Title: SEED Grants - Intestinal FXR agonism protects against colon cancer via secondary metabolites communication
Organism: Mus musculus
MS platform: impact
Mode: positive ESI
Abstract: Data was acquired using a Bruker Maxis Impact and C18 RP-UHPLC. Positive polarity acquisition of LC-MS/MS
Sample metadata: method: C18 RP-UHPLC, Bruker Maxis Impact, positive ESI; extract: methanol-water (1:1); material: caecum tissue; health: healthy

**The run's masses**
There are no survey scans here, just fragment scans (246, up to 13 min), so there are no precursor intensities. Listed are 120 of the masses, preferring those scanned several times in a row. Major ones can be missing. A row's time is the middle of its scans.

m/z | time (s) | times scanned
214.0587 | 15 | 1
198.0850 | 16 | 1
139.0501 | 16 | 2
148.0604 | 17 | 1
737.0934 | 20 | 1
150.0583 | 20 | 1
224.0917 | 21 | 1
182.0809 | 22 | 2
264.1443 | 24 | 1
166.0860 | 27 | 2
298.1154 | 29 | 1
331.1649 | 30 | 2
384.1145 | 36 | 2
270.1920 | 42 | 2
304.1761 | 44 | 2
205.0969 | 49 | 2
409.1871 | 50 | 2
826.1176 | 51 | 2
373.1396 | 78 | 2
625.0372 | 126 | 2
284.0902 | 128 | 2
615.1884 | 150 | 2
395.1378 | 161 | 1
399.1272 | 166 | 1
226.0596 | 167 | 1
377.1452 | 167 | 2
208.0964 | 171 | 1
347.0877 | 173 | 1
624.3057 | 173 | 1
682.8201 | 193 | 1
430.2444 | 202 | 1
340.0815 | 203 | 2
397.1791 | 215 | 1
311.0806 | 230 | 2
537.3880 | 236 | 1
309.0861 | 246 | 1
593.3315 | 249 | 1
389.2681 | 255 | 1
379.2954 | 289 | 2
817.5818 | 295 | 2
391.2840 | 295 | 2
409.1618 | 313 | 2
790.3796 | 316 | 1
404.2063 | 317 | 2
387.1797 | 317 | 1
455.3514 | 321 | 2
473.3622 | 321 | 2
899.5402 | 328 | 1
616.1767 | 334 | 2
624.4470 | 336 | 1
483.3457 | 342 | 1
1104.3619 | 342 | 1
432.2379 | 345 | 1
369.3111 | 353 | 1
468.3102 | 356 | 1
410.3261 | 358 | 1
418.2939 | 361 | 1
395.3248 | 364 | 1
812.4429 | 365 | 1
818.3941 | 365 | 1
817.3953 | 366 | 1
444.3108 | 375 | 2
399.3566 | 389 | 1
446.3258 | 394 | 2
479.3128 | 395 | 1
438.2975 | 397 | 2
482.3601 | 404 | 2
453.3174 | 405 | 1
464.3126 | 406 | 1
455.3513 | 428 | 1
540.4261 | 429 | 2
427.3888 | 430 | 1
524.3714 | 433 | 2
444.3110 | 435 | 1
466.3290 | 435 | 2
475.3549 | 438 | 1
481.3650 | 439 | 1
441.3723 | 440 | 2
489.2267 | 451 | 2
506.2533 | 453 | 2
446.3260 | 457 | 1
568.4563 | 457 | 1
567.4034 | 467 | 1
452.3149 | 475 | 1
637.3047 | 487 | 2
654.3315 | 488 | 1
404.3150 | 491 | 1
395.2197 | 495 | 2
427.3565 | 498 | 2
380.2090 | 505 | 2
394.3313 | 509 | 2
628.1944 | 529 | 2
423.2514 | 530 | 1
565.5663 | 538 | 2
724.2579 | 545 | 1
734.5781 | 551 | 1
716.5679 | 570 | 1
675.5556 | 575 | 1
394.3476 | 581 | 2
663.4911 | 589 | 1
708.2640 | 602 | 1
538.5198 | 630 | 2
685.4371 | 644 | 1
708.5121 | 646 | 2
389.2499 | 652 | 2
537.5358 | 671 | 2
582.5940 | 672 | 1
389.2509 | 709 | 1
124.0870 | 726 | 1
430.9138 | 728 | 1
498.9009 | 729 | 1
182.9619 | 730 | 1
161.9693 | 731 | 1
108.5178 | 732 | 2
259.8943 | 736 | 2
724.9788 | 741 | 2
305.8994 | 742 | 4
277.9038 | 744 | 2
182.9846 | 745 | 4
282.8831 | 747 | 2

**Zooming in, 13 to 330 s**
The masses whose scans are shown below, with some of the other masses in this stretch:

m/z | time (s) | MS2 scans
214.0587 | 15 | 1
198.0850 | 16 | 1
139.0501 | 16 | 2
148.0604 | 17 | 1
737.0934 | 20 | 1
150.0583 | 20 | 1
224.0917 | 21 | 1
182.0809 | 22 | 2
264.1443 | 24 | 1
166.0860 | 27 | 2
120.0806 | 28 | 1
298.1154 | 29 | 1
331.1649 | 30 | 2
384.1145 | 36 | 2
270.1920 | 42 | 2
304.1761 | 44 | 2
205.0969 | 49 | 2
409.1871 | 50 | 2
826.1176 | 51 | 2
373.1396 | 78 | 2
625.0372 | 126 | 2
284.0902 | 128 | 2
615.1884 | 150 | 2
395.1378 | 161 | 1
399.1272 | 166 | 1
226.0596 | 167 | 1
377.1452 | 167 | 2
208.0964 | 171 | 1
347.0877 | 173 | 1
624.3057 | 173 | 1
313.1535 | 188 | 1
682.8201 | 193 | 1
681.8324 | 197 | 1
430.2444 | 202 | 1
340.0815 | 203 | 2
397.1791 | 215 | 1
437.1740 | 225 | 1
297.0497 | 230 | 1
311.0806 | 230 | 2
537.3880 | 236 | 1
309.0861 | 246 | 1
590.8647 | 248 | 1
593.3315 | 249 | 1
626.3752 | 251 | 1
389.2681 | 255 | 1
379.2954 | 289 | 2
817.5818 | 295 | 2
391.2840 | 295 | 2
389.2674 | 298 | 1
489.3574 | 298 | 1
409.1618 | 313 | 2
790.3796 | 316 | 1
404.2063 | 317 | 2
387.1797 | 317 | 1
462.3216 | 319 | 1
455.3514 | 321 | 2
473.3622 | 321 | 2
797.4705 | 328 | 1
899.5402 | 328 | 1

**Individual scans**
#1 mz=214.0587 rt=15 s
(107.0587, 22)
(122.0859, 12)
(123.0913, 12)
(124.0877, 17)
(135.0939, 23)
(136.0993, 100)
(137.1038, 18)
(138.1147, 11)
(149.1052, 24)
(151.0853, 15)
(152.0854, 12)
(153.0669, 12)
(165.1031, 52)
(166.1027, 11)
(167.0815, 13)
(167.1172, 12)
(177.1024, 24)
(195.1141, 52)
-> Not annotated.

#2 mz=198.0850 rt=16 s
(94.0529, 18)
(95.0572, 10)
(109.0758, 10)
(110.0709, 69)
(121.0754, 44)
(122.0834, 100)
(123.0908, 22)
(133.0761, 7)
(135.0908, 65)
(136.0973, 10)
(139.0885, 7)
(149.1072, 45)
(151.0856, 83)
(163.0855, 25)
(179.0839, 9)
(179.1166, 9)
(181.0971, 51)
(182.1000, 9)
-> Composition C6H13N3NaO3+; not identified further. This ion alone may not settle the call. Much of the strong signal is not assigned to this ion.

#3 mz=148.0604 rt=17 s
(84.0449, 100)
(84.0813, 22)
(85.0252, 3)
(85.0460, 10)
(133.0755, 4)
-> [M+H]+ of C5H9NO4; best candidate, uncertain: glutamic acid, NC(CCC(=O)O)C(=O)O.
Peak assignments:
  84.0449: C4H6NO+ (loss of CH2O2 + H2O)
Chance of each structure for C5H9NO4 [M+H]+:
  0.67 glutamic acid, NC(CCC(=O)O)C(=O)O
  0.03 4-amino-4-(dioxiran-3-yl)butanoic acid, NC(CCC(=O)O)C1OO1
  0.30 other

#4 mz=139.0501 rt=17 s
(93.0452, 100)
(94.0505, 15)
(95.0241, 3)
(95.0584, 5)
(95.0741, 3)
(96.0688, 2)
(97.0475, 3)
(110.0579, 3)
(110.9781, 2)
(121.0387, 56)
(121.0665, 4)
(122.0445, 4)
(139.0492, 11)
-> [M+H]+ of C6H6N2O2; best candidate, uncertain: Urocanic acid, O=C(O)C=Cc1cnc[nH]1. A better scan would help confirm this.
Peak assignments:
  139.0492: precursor
  121.0387: C6H5N2O+ (loss of H2O)
  93.0452: C5H5N2+ (loss of CH2O2)
Chance of each structure for C6H6N2O2 [M+H]+:
  0.52 Urocanic acid, O=C(O)C=Cc1cnc[nH]1
  0.07 1H-1,4-diazepine-2-carboxylic acid, O=C(O)C1=CN=CC=CN1
  0.41 other

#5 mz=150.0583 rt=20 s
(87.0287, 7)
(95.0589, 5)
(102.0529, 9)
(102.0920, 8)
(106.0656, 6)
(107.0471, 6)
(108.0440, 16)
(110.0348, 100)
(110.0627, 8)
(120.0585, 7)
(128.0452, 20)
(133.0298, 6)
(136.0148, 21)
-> Tentative composition C5H12NO2S+. A better scan would help confirm this. Much of the strong signal is not assigned to this ion.

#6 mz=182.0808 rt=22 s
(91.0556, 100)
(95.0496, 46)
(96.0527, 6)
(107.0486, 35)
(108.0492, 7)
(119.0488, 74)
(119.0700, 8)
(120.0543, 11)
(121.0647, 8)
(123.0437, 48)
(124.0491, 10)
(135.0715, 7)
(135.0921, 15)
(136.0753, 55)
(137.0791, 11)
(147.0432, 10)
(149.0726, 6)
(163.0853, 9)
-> [M+H]+ of C9H11NO3, probably Tyrosine, NC(Cc1ccc(O)cc1)C(=O)O.
Peak assignments:
  147.0432: C9H7O2+ (loss of H2O + NH3)
  136.0753: C8H10NO+ tyrosine immonium
  123.0437: C7H7O2+ (loss of C2H5NO)
  121.0647: C8H9O+ (loss of CH3NO2)
  119.0488: C8H7O+ (loss of CH5NO2)
  107.0486: C7H7O+ hydroxybenzyl
  95.0496: C6H7O+ (loss of C3H5NO2)
Chance of each structure for C9H11NO3 [M+H]+:
  0.86 Tyrosine, NC(Cc1ccc(O)cc1)C(=O)O
  0.14 other

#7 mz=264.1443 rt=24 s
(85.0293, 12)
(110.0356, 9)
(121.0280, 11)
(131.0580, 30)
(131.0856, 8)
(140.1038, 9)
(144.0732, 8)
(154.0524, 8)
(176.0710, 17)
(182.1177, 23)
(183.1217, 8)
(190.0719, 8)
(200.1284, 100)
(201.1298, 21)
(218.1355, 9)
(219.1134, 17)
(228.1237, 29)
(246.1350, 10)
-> Tentative composition C11H22NO6+.
Peak assignments:
  200.1284: C10H18NO3+ (loss of CH2O2 + H2O)
  182.1177: C10H16NO2+
  176.0710: C10H10NO2+
  131.0856: C10H11+
  121.0280: C7H5O2+

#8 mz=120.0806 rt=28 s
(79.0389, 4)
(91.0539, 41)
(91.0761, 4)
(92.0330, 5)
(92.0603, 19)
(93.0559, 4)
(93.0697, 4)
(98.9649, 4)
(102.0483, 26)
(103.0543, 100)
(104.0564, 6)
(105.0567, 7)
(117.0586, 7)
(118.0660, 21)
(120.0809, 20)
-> Composition C8H10N+; not identified further. A better scan would help confirm this.
Peak assignments:
  120.0809: precursor
  103.0543: C8H7+ (loss of NH3)
  91.0539: C7H7+ (loss of CH3N)

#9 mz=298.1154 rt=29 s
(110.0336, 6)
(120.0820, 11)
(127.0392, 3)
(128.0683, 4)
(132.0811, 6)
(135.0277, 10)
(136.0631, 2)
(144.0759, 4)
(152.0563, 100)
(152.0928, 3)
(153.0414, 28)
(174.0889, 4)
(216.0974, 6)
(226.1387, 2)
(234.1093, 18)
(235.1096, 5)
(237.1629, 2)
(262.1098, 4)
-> Tentative composition C11H16N5O5+. A better scan would help confirm this.
Peak assignments:
  216.0974: C8H14N3O4+ (loss of C3H2N2O)
  153.0414: C5H5N4O2+
  152.0563: C5H6N5O+
  135.0277: C4H7O5+
  132.0811: C9H10N+

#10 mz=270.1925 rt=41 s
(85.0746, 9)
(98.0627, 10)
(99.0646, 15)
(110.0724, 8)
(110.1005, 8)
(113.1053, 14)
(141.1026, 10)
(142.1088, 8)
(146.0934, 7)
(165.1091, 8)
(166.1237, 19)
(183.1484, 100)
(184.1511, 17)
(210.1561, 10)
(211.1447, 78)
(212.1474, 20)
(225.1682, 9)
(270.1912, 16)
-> C12H24N5O2+; most likely C12H23N5O2 as [M+H]+. No structure assigned. Class: Carboxylic acids and derivatives.
Peak assignments:
  270.1912: precursor
  211.1447: C11H19N2O2+ (loss of CH5N3)
  183.1484: C10H19N2O+ (loss of C2H5N3O)
  142.1088: C5H12N5+
  141.1026: C7H13N2O+
Chance of each structure for C12H23N5O2 [M+H]+:
  0.40 cyclo(L-Leu-Arg), CC(C)CC1NC(=O)C(CCCNC(=N)N)NC1=O
  0.04 CCC(C)C1NC(=O)C(CCCNC(=N)N)NC1=O (in silico)
  0.56 other

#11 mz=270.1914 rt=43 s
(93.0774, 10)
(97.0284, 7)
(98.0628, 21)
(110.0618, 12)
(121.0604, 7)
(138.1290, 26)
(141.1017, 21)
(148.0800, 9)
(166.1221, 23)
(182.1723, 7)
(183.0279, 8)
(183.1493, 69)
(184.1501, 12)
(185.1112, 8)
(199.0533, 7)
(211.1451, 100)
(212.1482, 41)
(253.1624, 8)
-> Tentative composition C12H24N5O2+. A better scan would help confirm this.

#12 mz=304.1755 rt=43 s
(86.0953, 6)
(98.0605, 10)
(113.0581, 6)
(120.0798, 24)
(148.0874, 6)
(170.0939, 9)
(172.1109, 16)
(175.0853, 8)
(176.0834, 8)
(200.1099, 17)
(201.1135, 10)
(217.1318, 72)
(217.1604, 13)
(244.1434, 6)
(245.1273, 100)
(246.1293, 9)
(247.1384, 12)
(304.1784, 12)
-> [M+H]+ of C15H21N5O2; probably N=C(N)NCCCC1NC(=O)C(Cc2ccccc2)NC1=O or a near isomer. Class: Carboxylic acids and derivatives.
Peak assignments:
  304.1784: precursor
  245.1273: C14H17N2O2+ (loss of CH5N3)
  244.1434: C14H18N3O+ (loss of CH4N2O)
  217.1318: C11H15N5+•
  201.1135: C11H13N4+
  172.1109: C12H14N+
  148.0874: C8H10N3+
  120.0798: C8H10N+
  98.0605: C5H8NO+
  86.0953: C5H12N+

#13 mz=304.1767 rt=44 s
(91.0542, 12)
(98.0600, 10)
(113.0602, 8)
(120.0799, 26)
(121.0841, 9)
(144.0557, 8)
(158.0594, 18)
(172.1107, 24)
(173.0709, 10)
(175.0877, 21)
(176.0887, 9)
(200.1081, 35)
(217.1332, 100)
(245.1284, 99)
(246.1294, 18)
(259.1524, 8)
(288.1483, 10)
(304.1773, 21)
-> [M+H]+ of C15H21N5O2; probably N=C(N)NCCCC1NC(=O)C(Cc2ccccc2)NC1=O or a near isomer. Class: Carboxylic acids and derivatives.
Peak assignments:
  304.1773: precursor
  245.1284: C14H17N2O2+ (loss of CH5N3)
  217.1332: C13H17N2O+ (loss of C2H5N3O)
  173.0709: C10H9N2O+
  158.0594: C10H8NO+
  144.0557: C8H6N3+
  120.0799: C8H10N+
  113.0602: C6H9O2+
  98.0600: C5H8NO+
  91.0542: C7H7+

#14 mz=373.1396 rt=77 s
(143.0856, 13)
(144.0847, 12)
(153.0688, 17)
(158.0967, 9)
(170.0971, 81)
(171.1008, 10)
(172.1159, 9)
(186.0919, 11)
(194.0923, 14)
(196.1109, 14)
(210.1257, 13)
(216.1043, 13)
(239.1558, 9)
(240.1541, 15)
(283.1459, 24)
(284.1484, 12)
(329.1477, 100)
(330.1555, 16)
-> Fragments with one fitting formula: 158.0967 C11H12N+, 143.0856 C11H11+.

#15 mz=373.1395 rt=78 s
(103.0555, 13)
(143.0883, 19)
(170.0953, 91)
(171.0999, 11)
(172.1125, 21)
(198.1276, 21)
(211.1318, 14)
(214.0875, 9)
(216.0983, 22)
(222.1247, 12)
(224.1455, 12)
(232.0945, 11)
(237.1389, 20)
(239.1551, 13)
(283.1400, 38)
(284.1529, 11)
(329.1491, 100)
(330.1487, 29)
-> Precursor loses CO2 to 329.1491.

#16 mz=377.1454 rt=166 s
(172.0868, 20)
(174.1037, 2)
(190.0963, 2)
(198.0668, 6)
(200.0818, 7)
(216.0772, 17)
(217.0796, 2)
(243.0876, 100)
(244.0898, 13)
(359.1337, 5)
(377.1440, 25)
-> C17H20N4O6, seen as [M+H]+. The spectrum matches Riboflavin, Cc1cc2nc3c(=O)[nH]c(=O)nc-3n(CC(O)C(O)C(O)CO)c2cc1C (MSI level 2).
Peak assignments:
  377.1440: precursor
  243.0876: C12H11N4O2+
  216.0772: C11H10N3O2+
  200.0818: C11H10N3O+
  198.0668: C11H8N3O+
  190.0963: C10H12N3O+
  172.0868: C10H10N3+

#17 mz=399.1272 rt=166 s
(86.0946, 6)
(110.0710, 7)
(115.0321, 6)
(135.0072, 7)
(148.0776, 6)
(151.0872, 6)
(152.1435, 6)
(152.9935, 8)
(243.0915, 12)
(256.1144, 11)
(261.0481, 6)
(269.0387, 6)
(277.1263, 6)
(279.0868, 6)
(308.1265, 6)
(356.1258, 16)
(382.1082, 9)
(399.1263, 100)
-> Appears at about the same time as scan 16, and together they fit one molecule, C17H20N4O6, as [M+H]+ there and [M+Na]+ here. That would make the ion C17H20N4NaO6+.

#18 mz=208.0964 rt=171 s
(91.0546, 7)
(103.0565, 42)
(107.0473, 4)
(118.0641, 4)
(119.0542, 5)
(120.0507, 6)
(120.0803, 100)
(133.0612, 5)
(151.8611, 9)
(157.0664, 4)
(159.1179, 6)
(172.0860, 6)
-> [M+H]+ of C11H13NO3, probably N-acetylphenylalanine, CC(=O)NC(Cc1ccccc1)C(=O)O. A better scan would help confirm this.
Peak assignments:
  120.0803: C8H10N+ phenylalanine immonium
  118.0641: C8H8N+ (loss of C3H6O3)
  91.0546: C7H7+ benzyl/tropylium
Chance of each structure for C11H13NO3 [M+H]+:
  0.84 N-acetylphenylalanine, CC(=O)NC(Cc1ccccc1)C(=O)O
  0.16 other

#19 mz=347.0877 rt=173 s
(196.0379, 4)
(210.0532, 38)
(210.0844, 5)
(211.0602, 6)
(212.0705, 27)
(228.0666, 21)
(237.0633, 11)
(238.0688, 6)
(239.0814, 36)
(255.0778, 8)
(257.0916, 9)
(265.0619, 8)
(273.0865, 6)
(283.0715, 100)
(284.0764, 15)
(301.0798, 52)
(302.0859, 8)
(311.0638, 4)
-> C16H15N2O7+; most likely C16H14N2O7 as [M+H]+. No structure assigned.
Peak assignments:
  283.0715: C15H11N2O4+ (loss of CH2O2 + H2O)
  273.0865: C14H13N2O4+ (loss of C2H2O3)
  257.0916: C14H13N2O3+ (loss of C2H2O4)
  239.0814: C14H11N2O2+
  237.0633: C11H11NO5+•
  212.0705: C13H10NO2+
  211.0602: C10H11O5+

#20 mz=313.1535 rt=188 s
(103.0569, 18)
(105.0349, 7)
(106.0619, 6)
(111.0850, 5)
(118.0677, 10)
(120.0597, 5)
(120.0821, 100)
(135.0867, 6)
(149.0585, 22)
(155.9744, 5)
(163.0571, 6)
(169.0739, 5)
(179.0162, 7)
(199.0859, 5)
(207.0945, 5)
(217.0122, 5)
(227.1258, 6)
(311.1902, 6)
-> Composition C18H21N2O3+; not identified further. A better scan would help confirm this.

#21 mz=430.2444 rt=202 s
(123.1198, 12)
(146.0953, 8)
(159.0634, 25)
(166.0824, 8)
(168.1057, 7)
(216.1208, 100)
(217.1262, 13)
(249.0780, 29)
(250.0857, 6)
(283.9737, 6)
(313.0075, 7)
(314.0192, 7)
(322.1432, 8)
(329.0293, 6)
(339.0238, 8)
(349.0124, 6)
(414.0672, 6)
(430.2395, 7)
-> Tentative composition C22H32N5O4+.
Peak assignments:
  430.2395: precursor
  322.1432: C20H20NO3+
  166.0824: C4H12N3O4+
  146.0953: C10H12N+

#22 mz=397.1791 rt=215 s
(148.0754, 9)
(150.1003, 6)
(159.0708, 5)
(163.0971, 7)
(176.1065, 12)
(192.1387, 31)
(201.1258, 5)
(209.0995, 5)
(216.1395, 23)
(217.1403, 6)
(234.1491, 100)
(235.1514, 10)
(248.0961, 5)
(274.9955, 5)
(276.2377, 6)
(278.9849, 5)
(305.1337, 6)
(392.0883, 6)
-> Tentative composition C19H29N2O5S+. A better scan would help confirm this.
Peak assignments:
  234.1491: C14H20NO2+
  209.0995: C12H17OS+
  192.1387: C12H18NO+
  176.1065: C11H14NO+
  163.0971: C7H15O4+
  148.0754: C9H10NO+

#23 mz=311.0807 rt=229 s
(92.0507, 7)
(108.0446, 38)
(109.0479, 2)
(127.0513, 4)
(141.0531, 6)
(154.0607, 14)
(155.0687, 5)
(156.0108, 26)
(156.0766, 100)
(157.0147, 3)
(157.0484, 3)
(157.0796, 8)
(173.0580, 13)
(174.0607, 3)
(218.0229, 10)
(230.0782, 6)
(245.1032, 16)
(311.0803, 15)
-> [M+H]+ of C12H14N4O4S, probably Sulfadimethoxine, COc1cc(NS(=O)(=O)c2ccc(N)cc2)nc(OC)n1.
Peak assignments:
  311.0803: precursor
  245.1032: C12H13N4O2+ (loss of H2O2S)
  218.0229: C6H8N3O4S+ (loss of C6H7N)
  173.0580: C9H7N3O+•
  156.0766: C6H10N3O2+
  156.0108: C6H6NO2S+
  154.0607: C6H8N3O2+
  108.0446: C6H6NO+
Chance of each structure for C12H14N4O4S [M+H]+:
  0.78 Sulfadimethoxine, COc1cc(NS(=O)(=O)c2ccc(N)cc2)nc(OC)n1
  0.09 sulphamoprine, COc1cc(OC)nc(NS(=O)(=O)c2ccc(N)cc2)n1
  0.05 Sulfadoxine, COc1ncnc(NS(=O)(=O)c2ccc(N)cc2)c1OC
  0.08 other

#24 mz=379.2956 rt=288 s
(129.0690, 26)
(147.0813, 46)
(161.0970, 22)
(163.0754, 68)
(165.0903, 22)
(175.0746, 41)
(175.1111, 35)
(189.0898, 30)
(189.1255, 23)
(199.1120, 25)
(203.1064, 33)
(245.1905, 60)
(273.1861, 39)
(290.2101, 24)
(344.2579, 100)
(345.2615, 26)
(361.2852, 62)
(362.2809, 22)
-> Tentative composition C22H39N2O3+.
Peak assignments:
  361.2852: C22H37N2O2+ (loss of H2O)
  344.2579: C22H34NO2+ (loss of H2O + NH3)
  290.2101: C18H28NO2+ (loss of C4H11NO)
  245.1905: C17H25O+
  203.1064: C13H15O2+
  199.1120: C14H15O+
  189.0898: C12H13O2+
  175.1111: C12H15O+
  175.0746: C11H11O2+
  165.0903: C10H13O2+
  163.0754: C10H11O2+
  129.0690: C10H9+

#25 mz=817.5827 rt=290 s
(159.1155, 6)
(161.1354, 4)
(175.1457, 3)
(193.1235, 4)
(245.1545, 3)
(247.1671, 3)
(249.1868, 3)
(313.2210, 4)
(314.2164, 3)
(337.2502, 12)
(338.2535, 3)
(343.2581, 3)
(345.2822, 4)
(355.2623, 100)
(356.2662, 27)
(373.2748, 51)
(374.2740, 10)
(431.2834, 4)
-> Composition C48H81O10+; not identified further. A better scan would help confirm this.
Peak assignments:
  355.2623: C24H35O2+

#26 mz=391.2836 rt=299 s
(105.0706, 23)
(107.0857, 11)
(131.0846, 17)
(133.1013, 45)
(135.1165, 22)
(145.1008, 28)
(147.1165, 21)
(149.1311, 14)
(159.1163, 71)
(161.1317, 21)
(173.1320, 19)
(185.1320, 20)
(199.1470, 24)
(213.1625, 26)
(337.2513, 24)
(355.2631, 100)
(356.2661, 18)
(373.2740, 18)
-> Composition C24H39O4+; not identified further.
Peak assignments:
  373.2740: C24H37O3+ (loss of H2O)
  355.2631: C24H35O2+ (loss of 2 H2O)
  337.2513: C24H33O+ (loss of 3 H2O)
  213.1625: C16H21+
  199.1470: C15H19+
  185.1320: C14H17+
  173.1320: C13H17+
  161.1317: C12H17+
  159.1163: C12H15+
  147.1165: C11H15+
  145.1008: C11H13+
  135.1165: C10H15+
  133.1013: C10H13+
  131.0846: C10H11+
  107.0857: C8H11+
  105.0706: C8H9+

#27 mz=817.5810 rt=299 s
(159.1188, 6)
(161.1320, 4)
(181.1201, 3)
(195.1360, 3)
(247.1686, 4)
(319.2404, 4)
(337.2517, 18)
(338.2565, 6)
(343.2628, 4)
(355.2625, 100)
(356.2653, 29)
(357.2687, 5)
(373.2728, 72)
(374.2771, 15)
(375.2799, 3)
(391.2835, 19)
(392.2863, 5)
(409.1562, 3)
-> Composition C48H81O10+; not identified further. Class: Steroids and steroid derivatives.
Peak assignments:
  391.2835: C24H39O4+
  373.2728: C24H37O3+
  355.2625: C24H35O2+
  343.2628: C23H35O2+
  337.2517: C24H33O+
  319.2404: C24H31+
  161.1320: C12H17+

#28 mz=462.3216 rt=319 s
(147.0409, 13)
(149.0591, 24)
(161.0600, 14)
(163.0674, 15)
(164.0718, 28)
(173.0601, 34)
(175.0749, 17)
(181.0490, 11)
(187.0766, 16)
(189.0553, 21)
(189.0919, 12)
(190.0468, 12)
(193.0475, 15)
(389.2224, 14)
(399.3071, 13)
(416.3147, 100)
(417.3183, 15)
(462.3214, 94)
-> Composition C27H44NO5+; not identified further.
Peak assignments:
  462.3214: precursor
  416.3147: C26H42NO3+ (loss of CH2O2)
  189.0553: C11H9O3+
  181.0490: C9H9O4+
  175.0749: C11H11O2+
  173.0601: C11H9O2+
  161.0600: C10H9O2+
  149.0591: C9H9O2+

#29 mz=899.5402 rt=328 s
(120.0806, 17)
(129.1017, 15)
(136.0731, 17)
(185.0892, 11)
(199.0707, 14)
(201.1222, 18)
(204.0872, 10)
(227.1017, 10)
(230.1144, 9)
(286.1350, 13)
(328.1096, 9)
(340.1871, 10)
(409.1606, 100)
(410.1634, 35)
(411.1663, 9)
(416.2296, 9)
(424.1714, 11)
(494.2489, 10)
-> Fragments with one fitting formula: 129.1017 C6H13N2O+, 120.0806 C8H10N+. Commonly read as 120.0806 (phenylalanine immonium), though other structures fit.

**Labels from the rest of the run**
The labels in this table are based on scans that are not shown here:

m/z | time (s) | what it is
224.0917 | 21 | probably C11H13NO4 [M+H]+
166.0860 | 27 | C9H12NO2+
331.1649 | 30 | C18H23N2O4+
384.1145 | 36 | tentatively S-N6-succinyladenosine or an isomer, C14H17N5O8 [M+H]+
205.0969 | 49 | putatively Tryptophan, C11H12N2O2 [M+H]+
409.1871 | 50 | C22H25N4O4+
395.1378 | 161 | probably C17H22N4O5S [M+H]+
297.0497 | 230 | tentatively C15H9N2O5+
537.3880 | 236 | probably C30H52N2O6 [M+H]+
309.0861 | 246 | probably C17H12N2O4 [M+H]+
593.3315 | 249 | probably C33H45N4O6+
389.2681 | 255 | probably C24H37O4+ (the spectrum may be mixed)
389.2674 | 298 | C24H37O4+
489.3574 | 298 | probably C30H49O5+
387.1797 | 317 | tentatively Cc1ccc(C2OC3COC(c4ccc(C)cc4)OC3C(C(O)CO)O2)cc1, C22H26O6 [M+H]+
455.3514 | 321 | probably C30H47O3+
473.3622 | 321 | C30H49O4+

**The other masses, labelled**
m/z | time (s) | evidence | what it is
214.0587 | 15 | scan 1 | unknown
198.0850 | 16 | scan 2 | probably C6H13N3NaO3+ (the spectrum may be mixed)
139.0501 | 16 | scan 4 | tentatively Urocanic acid, C6H6N2O2 [M+H]+
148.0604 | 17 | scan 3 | tentatively glutamic acid, C5H9NO4 [M+H]+
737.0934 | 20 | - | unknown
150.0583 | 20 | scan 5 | tentatively C5H12NO2S+ (the spectrum may be mixed)
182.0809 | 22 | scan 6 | likely Tyrosine, C9H11NO3 [M+H]+
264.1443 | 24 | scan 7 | tentatively C11H22NO6+
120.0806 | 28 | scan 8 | probably C8H10N+
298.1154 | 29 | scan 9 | tentatively C11H16N5O5+
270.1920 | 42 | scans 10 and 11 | probably C12H23N5O2 [M+H]+
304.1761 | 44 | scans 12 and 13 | likely N=C(N)NCCCC1NC(=O)C(Cc2ccccc2)NC1=O or an isomer, C15H21N5O2 [M+H]+
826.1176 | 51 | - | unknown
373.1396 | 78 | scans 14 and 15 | unknown
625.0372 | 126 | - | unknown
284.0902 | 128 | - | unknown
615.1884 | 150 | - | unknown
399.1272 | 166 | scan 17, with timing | probably [M+Na]+ of the molecule that gives 377.1452 (putatively Riboflavin)
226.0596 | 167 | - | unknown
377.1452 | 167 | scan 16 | putatively Riboflavin, C17H20N4O6 [M+H]+
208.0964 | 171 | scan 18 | likely N-acetylphenylalanine, C11H13NO3 [M+H]+
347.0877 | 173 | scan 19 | probably C16H14N2O7 [M+H]+
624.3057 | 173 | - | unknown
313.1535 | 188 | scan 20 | probably C18H21N2O3+
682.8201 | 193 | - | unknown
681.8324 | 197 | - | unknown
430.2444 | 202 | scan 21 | tentatively C22H32N5O4+
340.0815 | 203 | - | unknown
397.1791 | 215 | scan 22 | tentatively C19H29N2O5S+
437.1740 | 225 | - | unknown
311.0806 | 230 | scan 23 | likely Sulfadimethoxine, C12H14N4O4S [M+H]+, often an added standard
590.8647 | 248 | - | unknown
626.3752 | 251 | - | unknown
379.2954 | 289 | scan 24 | tentatively C22H39N2O3+
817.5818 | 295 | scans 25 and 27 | probably C48H81O10+
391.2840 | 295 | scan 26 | C24H39O4+
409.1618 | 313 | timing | probably [M+Na]+ of the molecule that gives 387.1797 (C22H26O6)
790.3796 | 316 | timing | probably [2M+NH4]+ of the molecule that gives 387.1797 (C22H26O6)
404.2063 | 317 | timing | probably [M+NH4]+ of the molecule that gives 387.1797 (C22H26O6)
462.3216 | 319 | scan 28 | C27H44NO5+
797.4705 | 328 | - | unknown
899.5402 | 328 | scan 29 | unknown

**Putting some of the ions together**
- At 167 s, 2 masses probably come from one molecule, putatively Riboflavin (C17H20N4O6): 377.1452 [M+H]+ and 399.1272 [M+Na]+.
- At 317 s, 4 masses probably come from one molecule, tentatively Cc1ccc(C2OC3COC(c4ccc(C)cc4)OC3C(C(O)CO)O2)cc1 (C22H26O6): 387.1797 [M+H]+, 409.1618 [M+Na]+, 404.2063 [M+NH4]+ and 790.3796 [2M+NH4]+.